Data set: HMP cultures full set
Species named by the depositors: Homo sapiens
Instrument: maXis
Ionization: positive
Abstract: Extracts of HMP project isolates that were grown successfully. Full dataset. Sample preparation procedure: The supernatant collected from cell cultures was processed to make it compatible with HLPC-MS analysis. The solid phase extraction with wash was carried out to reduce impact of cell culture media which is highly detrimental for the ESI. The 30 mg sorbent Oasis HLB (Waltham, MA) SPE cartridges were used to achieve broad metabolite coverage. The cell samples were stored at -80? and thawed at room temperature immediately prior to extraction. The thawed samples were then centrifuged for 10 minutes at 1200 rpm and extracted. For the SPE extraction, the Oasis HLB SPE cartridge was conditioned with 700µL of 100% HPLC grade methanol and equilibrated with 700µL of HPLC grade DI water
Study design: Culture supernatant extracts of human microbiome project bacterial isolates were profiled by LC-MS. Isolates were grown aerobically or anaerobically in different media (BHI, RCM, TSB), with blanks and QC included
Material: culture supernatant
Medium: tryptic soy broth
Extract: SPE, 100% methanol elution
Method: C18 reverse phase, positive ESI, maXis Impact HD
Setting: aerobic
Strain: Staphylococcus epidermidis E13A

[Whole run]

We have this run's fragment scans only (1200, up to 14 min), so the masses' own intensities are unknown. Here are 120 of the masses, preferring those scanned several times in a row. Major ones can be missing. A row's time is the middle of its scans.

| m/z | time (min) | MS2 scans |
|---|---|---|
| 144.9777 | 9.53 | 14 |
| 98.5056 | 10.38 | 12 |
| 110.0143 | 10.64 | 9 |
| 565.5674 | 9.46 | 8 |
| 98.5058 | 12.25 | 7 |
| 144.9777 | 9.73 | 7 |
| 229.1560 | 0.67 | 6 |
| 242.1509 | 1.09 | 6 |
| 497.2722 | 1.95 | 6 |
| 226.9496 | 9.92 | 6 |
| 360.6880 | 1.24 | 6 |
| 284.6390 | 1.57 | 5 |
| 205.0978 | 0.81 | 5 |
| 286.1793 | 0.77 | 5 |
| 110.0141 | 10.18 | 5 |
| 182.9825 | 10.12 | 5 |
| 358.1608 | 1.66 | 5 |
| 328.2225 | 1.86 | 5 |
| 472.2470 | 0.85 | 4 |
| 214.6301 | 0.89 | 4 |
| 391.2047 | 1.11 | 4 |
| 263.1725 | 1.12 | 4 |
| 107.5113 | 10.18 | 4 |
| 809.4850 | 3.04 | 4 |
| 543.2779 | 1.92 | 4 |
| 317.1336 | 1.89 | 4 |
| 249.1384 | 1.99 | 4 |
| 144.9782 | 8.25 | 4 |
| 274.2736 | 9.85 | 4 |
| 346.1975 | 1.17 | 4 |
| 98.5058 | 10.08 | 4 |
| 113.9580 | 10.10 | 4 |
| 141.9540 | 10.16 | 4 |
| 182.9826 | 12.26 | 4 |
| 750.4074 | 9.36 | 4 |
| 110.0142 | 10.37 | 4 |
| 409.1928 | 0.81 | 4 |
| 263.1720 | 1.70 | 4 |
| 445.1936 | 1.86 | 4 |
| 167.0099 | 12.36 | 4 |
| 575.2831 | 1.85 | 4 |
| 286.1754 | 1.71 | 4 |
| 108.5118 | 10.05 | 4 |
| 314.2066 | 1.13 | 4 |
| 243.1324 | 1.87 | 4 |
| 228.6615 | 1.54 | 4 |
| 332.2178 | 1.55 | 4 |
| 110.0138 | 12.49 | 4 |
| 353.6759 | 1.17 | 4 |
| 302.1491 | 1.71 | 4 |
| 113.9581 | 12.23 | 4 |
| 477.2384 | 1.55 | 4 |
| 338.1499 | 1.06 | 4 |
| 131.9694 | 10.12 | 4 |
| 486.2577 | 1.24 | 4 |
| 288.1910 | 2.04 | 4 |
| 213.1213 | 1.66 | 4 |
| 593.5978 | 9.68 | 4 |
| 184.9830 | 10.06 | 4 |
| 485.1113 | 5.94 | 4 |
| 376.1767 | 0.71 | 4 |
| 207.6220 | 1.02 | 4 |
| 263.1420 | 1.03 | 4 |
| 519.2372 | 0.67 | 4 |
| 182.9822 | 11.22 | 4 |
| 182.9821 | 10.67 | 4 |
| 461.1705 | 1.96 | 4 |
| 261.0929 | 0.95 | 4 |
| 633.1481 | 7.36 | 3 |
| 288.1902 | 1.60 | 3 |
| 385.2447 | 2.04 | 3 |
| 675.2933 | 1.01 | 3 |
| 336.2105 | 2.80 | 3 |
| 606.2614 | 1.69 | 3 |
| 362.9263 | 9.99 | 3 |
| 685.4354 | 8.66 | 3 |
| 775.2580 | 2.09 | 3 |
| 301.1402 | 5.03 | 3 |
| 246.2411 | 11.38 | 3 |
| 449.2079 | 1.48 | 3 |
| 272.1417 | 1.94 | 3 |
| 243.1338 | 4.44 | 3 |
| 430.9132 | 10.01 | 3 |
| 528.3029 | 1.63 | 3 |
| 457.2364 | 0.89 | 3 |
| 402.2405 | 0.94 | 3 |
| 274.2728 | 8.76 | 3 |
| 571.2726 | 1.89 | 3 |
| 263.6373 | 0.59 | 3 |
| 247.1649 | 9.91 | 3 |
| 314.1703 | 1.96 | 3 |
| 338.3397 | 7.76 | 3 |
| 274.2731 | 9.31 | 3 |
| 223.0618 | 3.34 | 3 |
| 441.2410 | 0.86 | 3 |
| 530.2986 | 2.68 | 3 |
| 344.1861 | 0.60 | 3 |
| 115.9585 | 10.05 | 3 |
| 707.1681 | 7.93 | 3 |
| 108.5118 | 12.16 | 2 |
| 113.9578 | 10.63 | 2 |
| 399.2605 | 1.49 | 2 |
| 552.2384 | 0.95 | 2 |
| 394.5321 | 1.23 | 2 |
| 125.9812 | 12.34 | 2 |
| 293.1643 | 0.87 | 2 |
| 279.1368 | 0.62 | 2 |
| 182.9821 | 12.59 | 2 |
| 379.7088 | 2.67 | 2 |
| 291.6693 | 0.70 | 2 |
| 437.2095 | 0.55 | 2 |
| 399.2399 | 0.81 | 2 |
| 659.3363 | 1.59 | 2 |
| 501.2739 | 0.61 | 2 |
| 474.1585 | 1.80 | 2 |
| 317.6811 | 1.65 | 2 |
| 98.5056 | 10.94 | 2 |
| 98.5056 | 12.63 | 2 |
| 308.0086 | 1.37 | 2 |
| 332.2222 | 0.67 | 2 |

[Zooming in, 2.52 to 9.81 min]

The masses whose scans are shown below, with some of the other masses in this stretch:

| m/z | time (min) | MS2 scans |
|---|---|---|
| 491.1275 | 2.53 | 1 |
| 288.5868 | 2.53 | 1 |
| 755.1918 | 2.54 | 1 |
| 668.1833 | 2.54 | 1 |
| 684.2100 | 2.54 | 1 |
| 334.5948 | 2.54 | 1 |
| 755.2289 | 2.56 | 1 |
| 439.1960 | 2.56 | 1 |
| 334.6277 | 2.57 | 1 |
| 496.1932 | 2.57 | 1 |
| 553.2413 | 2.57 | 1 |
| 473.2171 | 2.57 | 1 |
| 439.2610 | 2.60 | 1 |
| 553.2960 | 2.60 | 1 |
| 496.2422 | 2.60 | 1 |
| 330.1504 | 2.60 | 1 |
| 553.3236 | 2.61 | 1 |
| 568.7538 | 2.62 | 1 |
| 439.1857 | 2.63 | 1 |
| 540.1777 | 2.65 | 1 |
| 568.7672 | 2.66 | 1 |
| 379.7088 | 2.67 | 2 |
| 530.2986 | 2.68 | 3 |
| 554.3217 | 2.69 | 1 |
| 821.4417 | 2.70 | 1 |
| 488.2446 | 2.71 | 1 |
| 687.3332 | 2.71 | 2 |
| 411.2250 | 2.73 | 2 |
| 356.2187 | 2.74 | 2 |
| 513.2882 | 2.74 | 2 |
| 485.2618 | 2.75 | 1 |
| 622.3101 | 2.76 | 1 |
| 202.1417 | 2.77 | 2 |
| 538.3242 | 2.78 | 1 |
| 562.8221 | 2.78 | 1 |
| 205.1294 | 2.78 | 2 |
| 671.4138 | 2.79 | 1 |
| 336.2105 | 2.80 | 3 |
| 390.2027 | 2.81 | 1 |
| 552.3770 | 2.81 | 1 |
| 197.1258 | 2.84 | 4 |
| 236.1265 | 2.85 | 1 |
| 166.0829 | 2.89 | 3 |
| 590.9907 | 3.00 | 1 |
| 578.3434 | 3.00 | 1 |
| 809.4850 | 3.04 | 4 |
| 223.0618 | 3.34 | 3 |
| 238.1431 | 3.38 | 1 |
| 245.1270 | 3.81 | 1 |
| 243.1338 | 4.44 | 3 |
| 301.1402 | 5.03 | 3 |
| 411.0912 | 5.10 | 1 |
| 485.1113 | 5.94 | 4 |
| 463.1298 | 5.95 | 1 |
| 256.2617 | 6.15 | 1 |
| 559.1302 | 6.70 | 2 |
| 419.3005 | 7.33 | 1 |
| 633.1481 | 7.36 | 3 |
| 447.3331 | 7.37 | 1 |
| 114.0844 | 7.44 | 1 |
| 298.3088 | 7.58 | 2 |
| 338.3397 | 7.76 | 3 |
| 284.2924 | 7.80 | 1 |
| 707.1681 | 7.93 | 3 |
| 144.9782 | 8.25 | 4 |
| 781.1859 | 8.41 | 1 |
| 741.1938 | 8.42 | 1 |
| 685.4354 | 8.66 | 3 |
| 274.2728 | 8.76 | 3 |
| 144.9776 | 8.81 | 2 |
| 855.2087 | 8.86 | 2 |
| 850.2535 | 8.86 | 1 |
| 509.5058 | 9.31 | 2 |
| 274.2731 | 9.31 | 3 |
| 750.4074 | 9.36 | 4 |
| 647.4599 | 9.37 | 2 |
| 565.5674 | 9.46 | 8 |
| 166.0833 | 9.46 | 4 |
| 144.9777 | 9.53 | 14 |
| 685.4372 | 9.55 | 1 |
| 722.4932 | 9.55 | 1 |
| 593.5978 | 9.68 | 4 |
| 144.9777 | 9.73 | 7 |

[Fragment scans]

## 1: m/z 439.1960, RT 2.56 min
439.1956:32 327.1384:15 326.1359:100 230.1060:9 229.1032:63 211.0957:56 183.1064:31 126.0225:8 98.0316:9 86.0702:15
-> Likely formula C21H28N4O5 ([M+Na]+, ion C21H28N4NaO5+). Another ion of the same compound would help confirm this.
Annotated peaks:
- 86.0702 = C3H8N3+
- 229.1032 = C9H18NaO5+
- 439.1956 = C21H28N4NaO5+ precursor

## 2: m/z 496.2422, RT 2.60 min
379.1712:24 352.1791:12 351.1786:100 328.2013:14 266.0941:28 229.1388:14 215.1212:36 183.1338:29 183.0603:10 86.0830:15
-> Best ion formula, uncertain: C25H35N3NaO6+. Another ion of the same compound would help confirm this.
Annotated peaks:
- 183.0603 = C4H11N2O6+

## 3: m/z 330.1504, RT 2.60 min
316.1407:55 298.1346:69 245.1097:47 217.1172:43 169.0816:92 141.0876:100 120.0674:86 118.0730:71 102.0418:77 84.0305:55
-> Not annotated.

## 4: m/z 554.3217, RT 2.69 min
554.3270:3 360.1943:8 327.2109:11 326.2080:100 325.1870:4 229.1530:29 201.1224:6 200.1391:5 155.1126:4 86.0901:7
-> Likely formula C26H43N5O8 ([M+H]+, ion C26H44N5O8+). Class: Polypeptides.
Possible structures for C26H43N5O8 [M+H]+ (probability):
- CCC(C)C(NC(=O)C1CCCN1C(=O)C1CCCN1C(=O)C(NC(=O)C(N)CC(=O)O)C(C)CC)C(=O)O (in silico) (8%)
- CCC(C)C(NC(=O)C(N)CC(=O)O)C(=O)N1CCCC1C(=O)N1CCCC1C(=O)NC(CC(C)C)C(=O)O (in silico) (3%)
- none of these (89%)
Annotated peaks:
- 200.1391 = C9H18N3O2+
- 201.1224 = C9H17N2O3+
- 229.1530 = C11H21N2O3+
- 360.1943 = C24H26NO2+

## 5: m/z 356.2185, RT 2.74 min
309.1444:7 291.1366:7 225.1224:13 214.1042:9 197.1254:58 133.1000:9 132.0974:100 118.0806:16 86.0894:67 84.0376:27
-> Likely formula C17H29N3O5 ([M+H]+, ion C17H30N3O5+).

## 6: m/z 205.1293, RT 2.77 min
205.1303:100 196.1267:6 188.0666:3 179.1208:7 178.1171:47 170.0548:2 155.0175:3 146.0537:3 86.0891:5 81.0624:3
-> Best ion formula, uncertain: C10H18N2NaO+. Another ion of the same compound would help confirm this.

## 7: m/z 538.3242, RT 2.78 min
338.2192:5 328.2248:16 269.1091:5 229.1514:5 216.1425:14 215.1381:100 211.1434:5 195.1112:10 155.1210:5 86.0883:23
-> Best ion formula, uncertain: C26H44N5O7+.
Annotated peaks:
- 195.1112 = C10H15N2O2+
- 211.1434 = C11H19N2O2+
- 215.1381 = C10H19N2O3+
- 269.1091 = C7H17N4O7+

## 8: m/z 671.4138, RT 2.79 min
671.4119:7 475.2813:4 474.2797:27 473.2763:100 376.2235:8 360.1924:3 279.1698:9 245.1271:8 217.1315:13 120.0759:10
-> Tentatively CC(C)CC(NC(=O)C(Cc1ccccc1)NC(=O)C1CCCN1C(=O)C1CCCN1C(=O)C(NC(=O)C(N)C(C)C)C(C)C)C(=O)O or a related isomer (C35H54N6O7, [M+H]+). Class: Polypeptides.
Annotated peaks:
- 120.0759 = C3H10N3O2+
- 245.1271 = C14H17N2O2+
- 279.1698 = C15H23N2O3+
- 473.2763 = C25H37N4O5+
- 671.4119 = C35H55N6O7+ precursor

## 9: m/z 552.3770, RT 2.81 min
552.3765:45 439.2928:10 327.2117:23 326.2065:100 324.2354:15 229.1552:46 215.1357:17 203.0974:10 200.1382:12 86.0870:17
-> Likely formula C28H49N5O6 ([M+H]+, ion C28H50N5O6+). A better scan would help confirm this.
Possible structures for C28H49N5O6 [M+H]+ (probability):
- CCC(C)C(N)C(=O)N1CCCC1C(=O)NC(C(=O)N1CCCC1C(=O)NC(C(=O)O)C(C)CC)C(C)CC (in silico) (12%)
- CC(C)CC(N)C(=O)N1CCCC1C(=O)NC(CC(C)C)C(=O)N1CCCC1C(=O)NC(CC(C)C)C(=O)O (4%)
- none of these (84%)
Annotated peaks:
- 200.1382 = C9H18N3O2+
- 229.1552 = C11H21N2O3+
- 326.2065 = C16H28N3O4+
- 552.3765 = C28H50N5O6+ precursor

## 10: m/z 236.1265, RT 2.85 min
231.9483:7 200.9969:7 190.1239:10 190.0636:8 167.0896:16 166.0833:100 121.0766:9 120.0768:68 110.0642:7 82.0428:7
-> The ion is C13H18NO3+. A better scan would help confirm this. Some main peaks are unassigned, so the spectrum may be mixed.

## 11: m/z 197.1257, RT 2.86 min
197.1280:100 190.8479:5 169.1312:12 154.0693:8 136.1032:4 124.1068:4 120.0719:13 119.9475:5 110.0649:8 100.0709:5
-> Precursor loses CO to 169.1312.

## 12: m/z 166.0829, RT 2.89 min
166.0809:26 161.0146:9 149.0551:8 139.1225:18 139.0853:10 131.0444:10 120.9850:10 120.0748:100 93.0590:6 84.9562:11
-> Precursor loses H2O + NH3 to 131.0444.

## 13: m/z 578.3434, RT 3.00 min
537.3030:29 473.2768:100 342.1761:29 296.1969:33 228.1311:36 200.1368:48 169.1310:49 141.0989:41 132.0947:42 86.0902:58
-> No annotation.

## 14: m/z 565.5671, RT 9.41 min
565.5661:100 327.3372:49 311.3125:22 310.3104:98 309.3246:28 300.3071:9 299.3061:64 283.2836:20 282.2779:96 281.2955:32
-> Likely N-[2-(hexadecanoylamino)ethyl]octadecanamide, CCCCCCCCCCCCCCCCCC(=O)NCCNC(=O)CCCCCCCCCCCCCCC or a close isomer (C36H72N2O2, [M+H]+). Class: Fatty Acyls.
Annotated peaks:
- 281.2955 = C18H37N2+
- 282.2779 = C18H36NO+
- 299.3061 = C18H39N2O+
- 309.3246 = C20H41N2+
- 310.3104 = C20H40NO+
- 327.3372 = C20H43N2O+
- 565.5661 = C36H73N2O2+ precursor

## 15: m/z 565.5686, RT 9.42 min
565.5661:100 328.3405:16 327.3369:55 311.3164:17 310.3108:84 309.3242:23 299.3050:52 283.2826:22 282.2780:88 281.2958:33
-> Likely N-[2-(hexadecanoylamino)ethyl]octadecanamide, CCCCCCCCCCCCCCCCCC(=O)NCCNC(=O)CCCCCCCCCCCCCCC or a close isomer (C36H72N2O2, [M+H]+).
Annotated peaks:
- 281.2958 = C18H37N2+
- 282.2780 = C18H36NO+
- 299.3050 = C18H39N2O+
- 309.3242 = C20H41N2+
- 310.3108 = C20H40NO+
- 327.3369 = C20H43N2O+
- 565.5661 = C36H73N2O2+ precursor

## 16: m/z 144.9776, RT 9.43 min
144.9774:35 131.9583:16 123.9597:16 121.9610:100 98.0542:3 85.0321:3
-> Reads as inorganic or metal-containing ion.

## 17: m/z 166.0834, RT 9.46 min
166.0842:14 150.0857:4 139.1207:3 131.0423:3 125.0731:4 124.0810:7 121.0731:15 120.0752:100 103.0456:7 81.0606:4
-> Formula candidates: C4H12N3O4+, score 0.12.

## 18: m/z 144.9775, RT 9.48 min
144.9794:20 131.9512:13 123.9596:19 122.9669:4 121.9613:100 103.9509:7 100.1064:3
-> Reads as inorganic or metal-containing ion.

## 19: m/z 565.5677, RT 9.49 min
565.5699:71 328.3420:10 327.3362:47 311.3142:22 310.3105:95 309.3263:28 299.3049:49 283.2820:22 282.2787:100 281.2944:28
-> Likely N-[2-(hexadecanoylamino)ethyl]octadecanamide, CCCCCCCCCCCCCCCCCC(=O)NCCNC(=O)CCCCCCCCCCCCCCC or a close isomer (C36H72N2O2, [M+H]+). Class: Fatty Acyls.
Annotated peaks:
- 281.2944 = C18H37N2+
- 282.2787 = C18H36NO+
- 299.3049 = C18H39N2O+
- 309.3263 = C20H41N2+
- 310.3105 = C20H40NO+
- 327.3362 = C20H43N2O+
- 565.5699 = C36H73N2O2+ precursor

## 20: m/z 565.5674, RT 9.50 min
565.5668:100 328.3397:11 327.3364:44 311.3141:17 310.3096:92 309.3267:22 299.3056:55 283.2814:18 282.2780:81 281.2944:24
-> Likely N-[2-(hexadecanoylamino)ethyl]octadecanamide, CCCCCCCCCCCCCCCCCC(=O)NCCNC(=O)CCCCCCCCCCCCCCC or a close isomer (C36H72N2O2, [M+H]+). Class: Fatty Acyls.
Annotated peaks:
- 281.2944 = C18H37N2+
- 282.2780 = C18H36NO+
- 299.3056 = C18H39N2O+
- 309.3267 = C20H41N2+
- 310.3096 = C20H40NO+
- 327.3364 = C20H43N2O+
- 565.5668 = C36H73N2O2+ precursor

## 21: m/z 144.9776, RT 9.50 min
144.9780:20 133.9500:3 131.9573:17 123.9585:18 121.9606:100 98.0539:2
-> Reads as inorganic or metal-containing ion.

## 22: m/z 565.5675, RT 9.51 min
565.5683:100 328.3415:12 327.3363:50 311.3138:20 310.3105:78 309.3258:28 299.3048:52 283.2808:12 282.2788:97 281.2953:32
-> Likely N-[2-(hexadecanoylamino)ethyl]octadecanamide, CCCCCCCCCCCCCCCCCC(=O)NCCNC(=O)CCCCCCCCCCCCCCC or a close isomer (C36H72N2O2, [M+H]+). Class: Fatty Acyls.
Annotated peaks:
- 281.2953 = C18H37N2+
- 282.2788 = C18H36NO+
- 299.3048 = C18H39N2O+
- 309.3258 = C20H41N2+
- 310.3105 = C20H40NO+
- 327.3363 = C20H43N2O+
- 565.5683 = C36H73N2O2+ precursor

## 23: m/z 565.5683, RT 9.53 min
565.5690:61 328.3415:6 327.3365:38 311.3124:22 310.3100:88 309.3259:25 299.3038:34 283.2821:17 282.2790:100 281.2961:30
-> Likely N-[2-(hexadecanoylamino)ethyl]octadecanamide, CCCCCCCCCCCCCCCCCC(=O)NCCNC(=O)CCCCCCCCCCCCCCC or a close isomer (C36H72N2O2, [M+H]+). Class: Fatty Acyls.
Annotated peaks:
- 281.2961 = C18H37N2+
- 282.2790 = C18H36NO+
- 299.3038 = C18H39N2O+
- 309.3259 = C20H41N2+
- 310.3100 = C20H40NO+
- 327.3365 = C20H43N2O+
- 565.5690 = C36H73N2O2+ precursor

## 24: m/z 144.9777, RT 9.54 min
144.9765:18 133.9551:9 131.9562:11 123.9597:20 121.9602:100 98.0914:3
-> Reads as inorganic or metal-containing ion. A better scan would help confirm this.

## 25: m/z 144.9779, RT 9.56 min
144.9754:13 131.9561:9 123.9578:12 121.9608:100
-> Reads as inorganic or metal-containing ion. A better scan would help confirm this.

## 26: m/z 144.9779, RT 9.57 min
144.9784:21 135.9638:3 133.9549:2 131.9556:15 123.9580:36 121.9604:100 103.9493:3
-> Reads as inorganic or metal-containing ion. A better scan would help confirm this.

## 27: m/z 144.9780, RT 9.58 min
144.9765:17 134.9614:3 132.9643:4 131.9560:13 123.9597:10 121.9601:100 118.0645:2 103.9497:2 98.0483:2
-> Reads as inorganic or metal-containing ion.

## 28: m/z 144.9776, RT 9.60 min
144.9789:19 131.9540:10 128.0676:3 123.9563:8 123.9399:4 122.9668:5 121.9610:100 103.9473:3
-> Reads as inorganic or metal-containing ion. A better scan would help confirm this.

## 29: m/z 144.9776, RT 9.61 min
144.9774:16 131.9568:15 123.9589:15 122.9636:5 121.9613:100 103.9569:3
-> Reads as inorganic or metal-containing ion.

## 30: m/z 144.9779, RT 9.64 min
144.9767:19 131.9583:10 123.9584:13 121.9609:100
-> Reads as inorganic or metal-containing ion. A better scan would help confirm this.

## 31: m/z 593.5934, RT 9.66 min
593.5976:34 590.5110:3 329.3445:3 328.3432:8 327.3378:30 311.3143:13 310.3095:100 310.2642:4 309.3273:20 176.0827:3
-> Likely CCCCCCCCCCCCCCCCCC(=O)NCCNC(=O)CCCCCCCCCCCCCCCCC or a close isomer (C38H76N2O2, [M+H]+). Class: Fatty Acyls.
Annotated peaks:
- 309.3273 = C20H41N2+
- 310.3095 = C20H40NO+
- 327.3378 = C20H43N2O+
- 593.5976 = C38H77N2O2+ precursor

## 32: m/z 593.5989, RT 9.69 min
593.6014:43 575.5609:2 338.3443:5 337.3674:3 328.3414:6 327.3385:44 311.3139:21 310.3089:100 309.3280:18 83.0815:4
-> Likely CCCCCCCCCCCCCCCCCC(=O)NCCNC(=O)CCCCCCCCCCCCCCCCC or a close isomer (C38H76N2O2, [M+H]+). Class: Fatty Acyls.
Annotated peaks:
- 310.3089 = C20H40NO+
- 327.3385 = C20H43N2O+
- 593.6014 = C38H77N2O2+ precursor

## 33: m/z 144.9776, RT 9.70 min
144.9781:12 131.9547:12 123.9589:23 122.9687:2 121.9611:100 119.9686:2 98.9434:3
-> Reads as inorganic or metal-containing ion.

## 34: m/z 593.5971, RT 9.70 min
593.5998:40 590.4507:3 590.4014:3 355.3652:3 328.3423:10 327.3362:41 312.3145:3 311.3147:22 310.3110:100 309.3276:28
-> Likely CCCCCCCCCCCCCCCCCC(=O)NCCNC(=O)CCCCCCCCCCCCCCCCC or a close isomer (C38H76N2O2, [M+H]+). Class: Fatty Acyls.
Annotated peaks:
- 309.3276 = C20H41N2+
- 310.3110 = C20H40NO+
- 327.3362 = C20H43N2O+
- 593.5998 = C38H77N2O2+ precursor

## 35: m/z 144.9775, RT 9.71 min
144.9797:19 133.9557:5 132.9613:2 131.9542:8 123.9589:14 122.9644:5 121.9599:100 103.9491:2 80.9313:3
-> Reads as inorganic or metal-containing ion. A better scan would help confirm this.

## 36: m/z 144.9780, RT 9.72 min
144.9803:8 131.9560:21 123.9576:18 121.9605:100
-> Reads as inorganic or metal-containing ion. A better scan would help confirm this.

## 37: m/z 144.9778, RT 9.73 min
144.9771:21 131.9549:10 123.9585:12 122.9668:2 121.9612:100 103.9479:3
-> Reads as inorganic or metal-containing ion. A better scan would help confirm this.

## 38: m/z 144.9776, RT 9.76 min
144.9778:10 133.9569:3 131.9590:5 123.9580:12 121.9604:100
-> Reads as inorganic or metal-containing ion. A better scan would help confirm this.

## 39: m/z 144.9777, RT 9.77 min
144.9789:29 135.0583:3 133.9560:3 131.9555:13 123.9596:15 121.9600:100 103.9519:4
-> Reads as inorganic or metal-containing ion.

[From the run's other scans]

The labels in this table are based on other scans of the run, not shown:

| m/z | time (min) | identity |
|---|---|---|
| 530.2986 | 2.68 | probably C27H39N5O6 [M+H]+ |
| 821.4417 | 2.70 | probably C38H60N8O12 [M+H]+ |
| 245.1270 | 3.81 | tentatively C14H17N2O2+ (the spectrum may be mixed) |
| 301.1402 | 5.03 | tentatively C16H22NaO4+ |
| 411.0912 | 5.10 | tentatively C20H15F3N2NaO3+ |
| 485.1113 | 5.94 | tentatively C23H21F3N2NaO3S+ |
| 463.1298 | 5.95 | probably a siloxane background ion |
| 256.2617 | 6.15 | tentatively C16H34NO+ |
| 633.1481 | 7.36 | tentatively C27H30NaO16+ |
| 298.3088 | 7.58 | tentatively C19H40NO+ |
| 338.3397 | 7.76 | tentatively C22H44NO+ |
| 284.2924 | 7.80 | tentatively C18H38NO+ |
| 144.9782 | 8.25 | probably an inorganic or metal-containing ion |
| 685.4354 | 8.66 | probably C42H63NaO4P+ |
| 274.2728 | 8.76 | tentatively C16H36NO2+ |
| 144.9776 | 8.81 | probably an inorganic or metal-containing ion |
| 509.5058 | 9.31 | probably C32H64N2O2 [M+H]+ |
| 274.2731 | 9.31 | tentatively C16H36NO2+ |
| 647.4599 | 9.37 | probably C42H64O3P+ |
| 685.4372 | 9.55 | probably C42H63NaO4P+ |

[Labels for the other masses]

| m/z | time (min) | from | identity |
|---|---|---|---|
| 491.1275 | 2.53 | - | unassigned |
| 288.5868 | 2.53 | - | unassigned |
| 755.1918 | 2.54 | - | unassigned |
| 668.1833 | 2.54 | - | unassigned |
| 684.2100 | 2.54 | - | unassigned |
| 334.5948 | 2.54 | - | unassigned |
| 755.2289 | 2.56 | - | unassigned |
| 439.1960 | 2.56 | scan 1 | probably C21H28N4O5 [M+Na]+ |
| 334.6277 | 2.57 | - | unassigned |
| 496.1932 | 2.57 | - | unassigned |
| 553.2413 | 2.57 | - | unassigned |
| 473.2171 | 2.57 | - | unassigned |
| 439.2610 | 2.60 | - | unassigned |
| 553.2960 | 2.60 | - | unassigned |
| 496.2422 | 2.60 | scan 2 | tentatively C25H35N3NaO6+ |
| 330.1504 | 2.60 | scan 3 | unassigned |
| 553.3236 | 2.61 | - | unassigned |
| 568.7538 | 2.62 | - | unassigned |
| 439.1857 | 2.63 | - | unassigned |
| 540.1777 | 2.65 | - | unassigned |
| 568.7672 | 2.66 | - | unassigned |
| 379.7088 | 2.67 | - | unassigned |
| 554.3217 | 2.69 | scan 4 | probably C26H43N5O8 [M+H]+ |
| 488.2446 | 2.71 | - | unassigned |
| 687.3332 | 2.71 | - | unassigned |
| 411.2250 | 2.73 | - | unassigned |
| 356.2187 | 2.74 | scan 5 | probably C17H29N3O5 [M+H]+ |
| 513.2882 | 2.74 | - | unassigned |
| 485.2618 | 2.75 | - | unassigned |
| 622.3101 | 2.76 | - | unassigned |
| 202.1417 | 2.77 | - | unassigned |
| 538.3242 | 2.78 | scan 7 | tentatively C26H44N5O7+ |
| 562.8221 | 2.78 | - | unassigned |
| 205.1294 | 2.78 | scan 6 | tentatively C10H18N2NaO+ |
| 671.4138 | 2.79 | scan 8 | tentatively CC(C)CC(NC(=O)C(Cc1ccccc1)NC(=O)C1CCCN1C(=O)C1CCCN1C(=O)C(NC(=O)C(N)C(C)C)C(C)C)C(=O)O or an isomer, C35H54N6O7 [M+H]+ |
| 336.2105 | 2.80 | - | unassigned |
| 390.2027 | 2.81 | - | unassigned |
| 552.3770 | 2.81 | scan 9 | probably C28H49N5O6 [M+H]+ |
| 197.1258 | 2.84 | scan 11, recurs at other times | unassigned (perhaps background, or a peak's tail) |
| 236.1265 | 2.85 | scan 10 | probably C13H18NO3+ (the spectrum may be mixed) |
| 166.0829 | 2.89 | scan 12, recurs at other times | unassigned (perhaps background, or a peak's tail) |
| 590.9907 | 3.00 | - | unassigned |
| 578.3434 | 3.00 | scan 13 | unassigned |
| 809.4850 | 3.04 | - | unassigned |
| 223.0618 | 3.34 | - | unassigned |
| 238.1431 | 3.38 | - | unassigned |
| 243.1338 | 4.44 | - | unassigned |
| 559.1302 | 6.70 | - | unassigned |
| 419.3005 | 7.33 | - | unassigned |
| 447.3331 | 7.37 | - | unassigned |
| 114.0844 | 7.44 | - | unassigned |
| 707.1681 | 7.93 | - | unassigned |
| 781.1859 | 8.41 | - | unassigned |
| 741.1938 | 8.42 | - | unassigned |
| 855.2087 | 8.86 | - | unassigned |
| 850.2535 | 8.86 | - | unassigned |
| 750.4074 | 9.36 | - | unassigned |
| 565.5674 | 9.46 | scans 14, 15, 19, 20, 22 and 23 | likely N-[2-(hexadecanoylamino)ethyl]octadecanamide or an isomer, C36H72N2O2 [M+H]+, usually a lab contaminant |
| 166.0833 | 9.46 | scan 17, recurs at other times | unassigned (perhaps background, or a peak's tail) |
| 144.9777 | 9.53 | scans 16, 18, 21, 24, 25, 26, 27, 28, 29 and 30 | probably an inorganic or metal-containing ion |
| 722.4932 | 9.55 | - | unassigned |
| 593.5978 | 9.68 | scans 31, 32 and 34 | likely CCCCCCCCCCCCCCCCCC(=O)NCCNC(=O)CCCCCCCCCCCCCCCCC or an isomer, C38H76N2O2 [M+H]+, usually a lab contaminant |
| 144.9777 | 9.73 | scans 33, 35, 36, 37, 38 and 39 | probably an inorganic or metal-containing ion |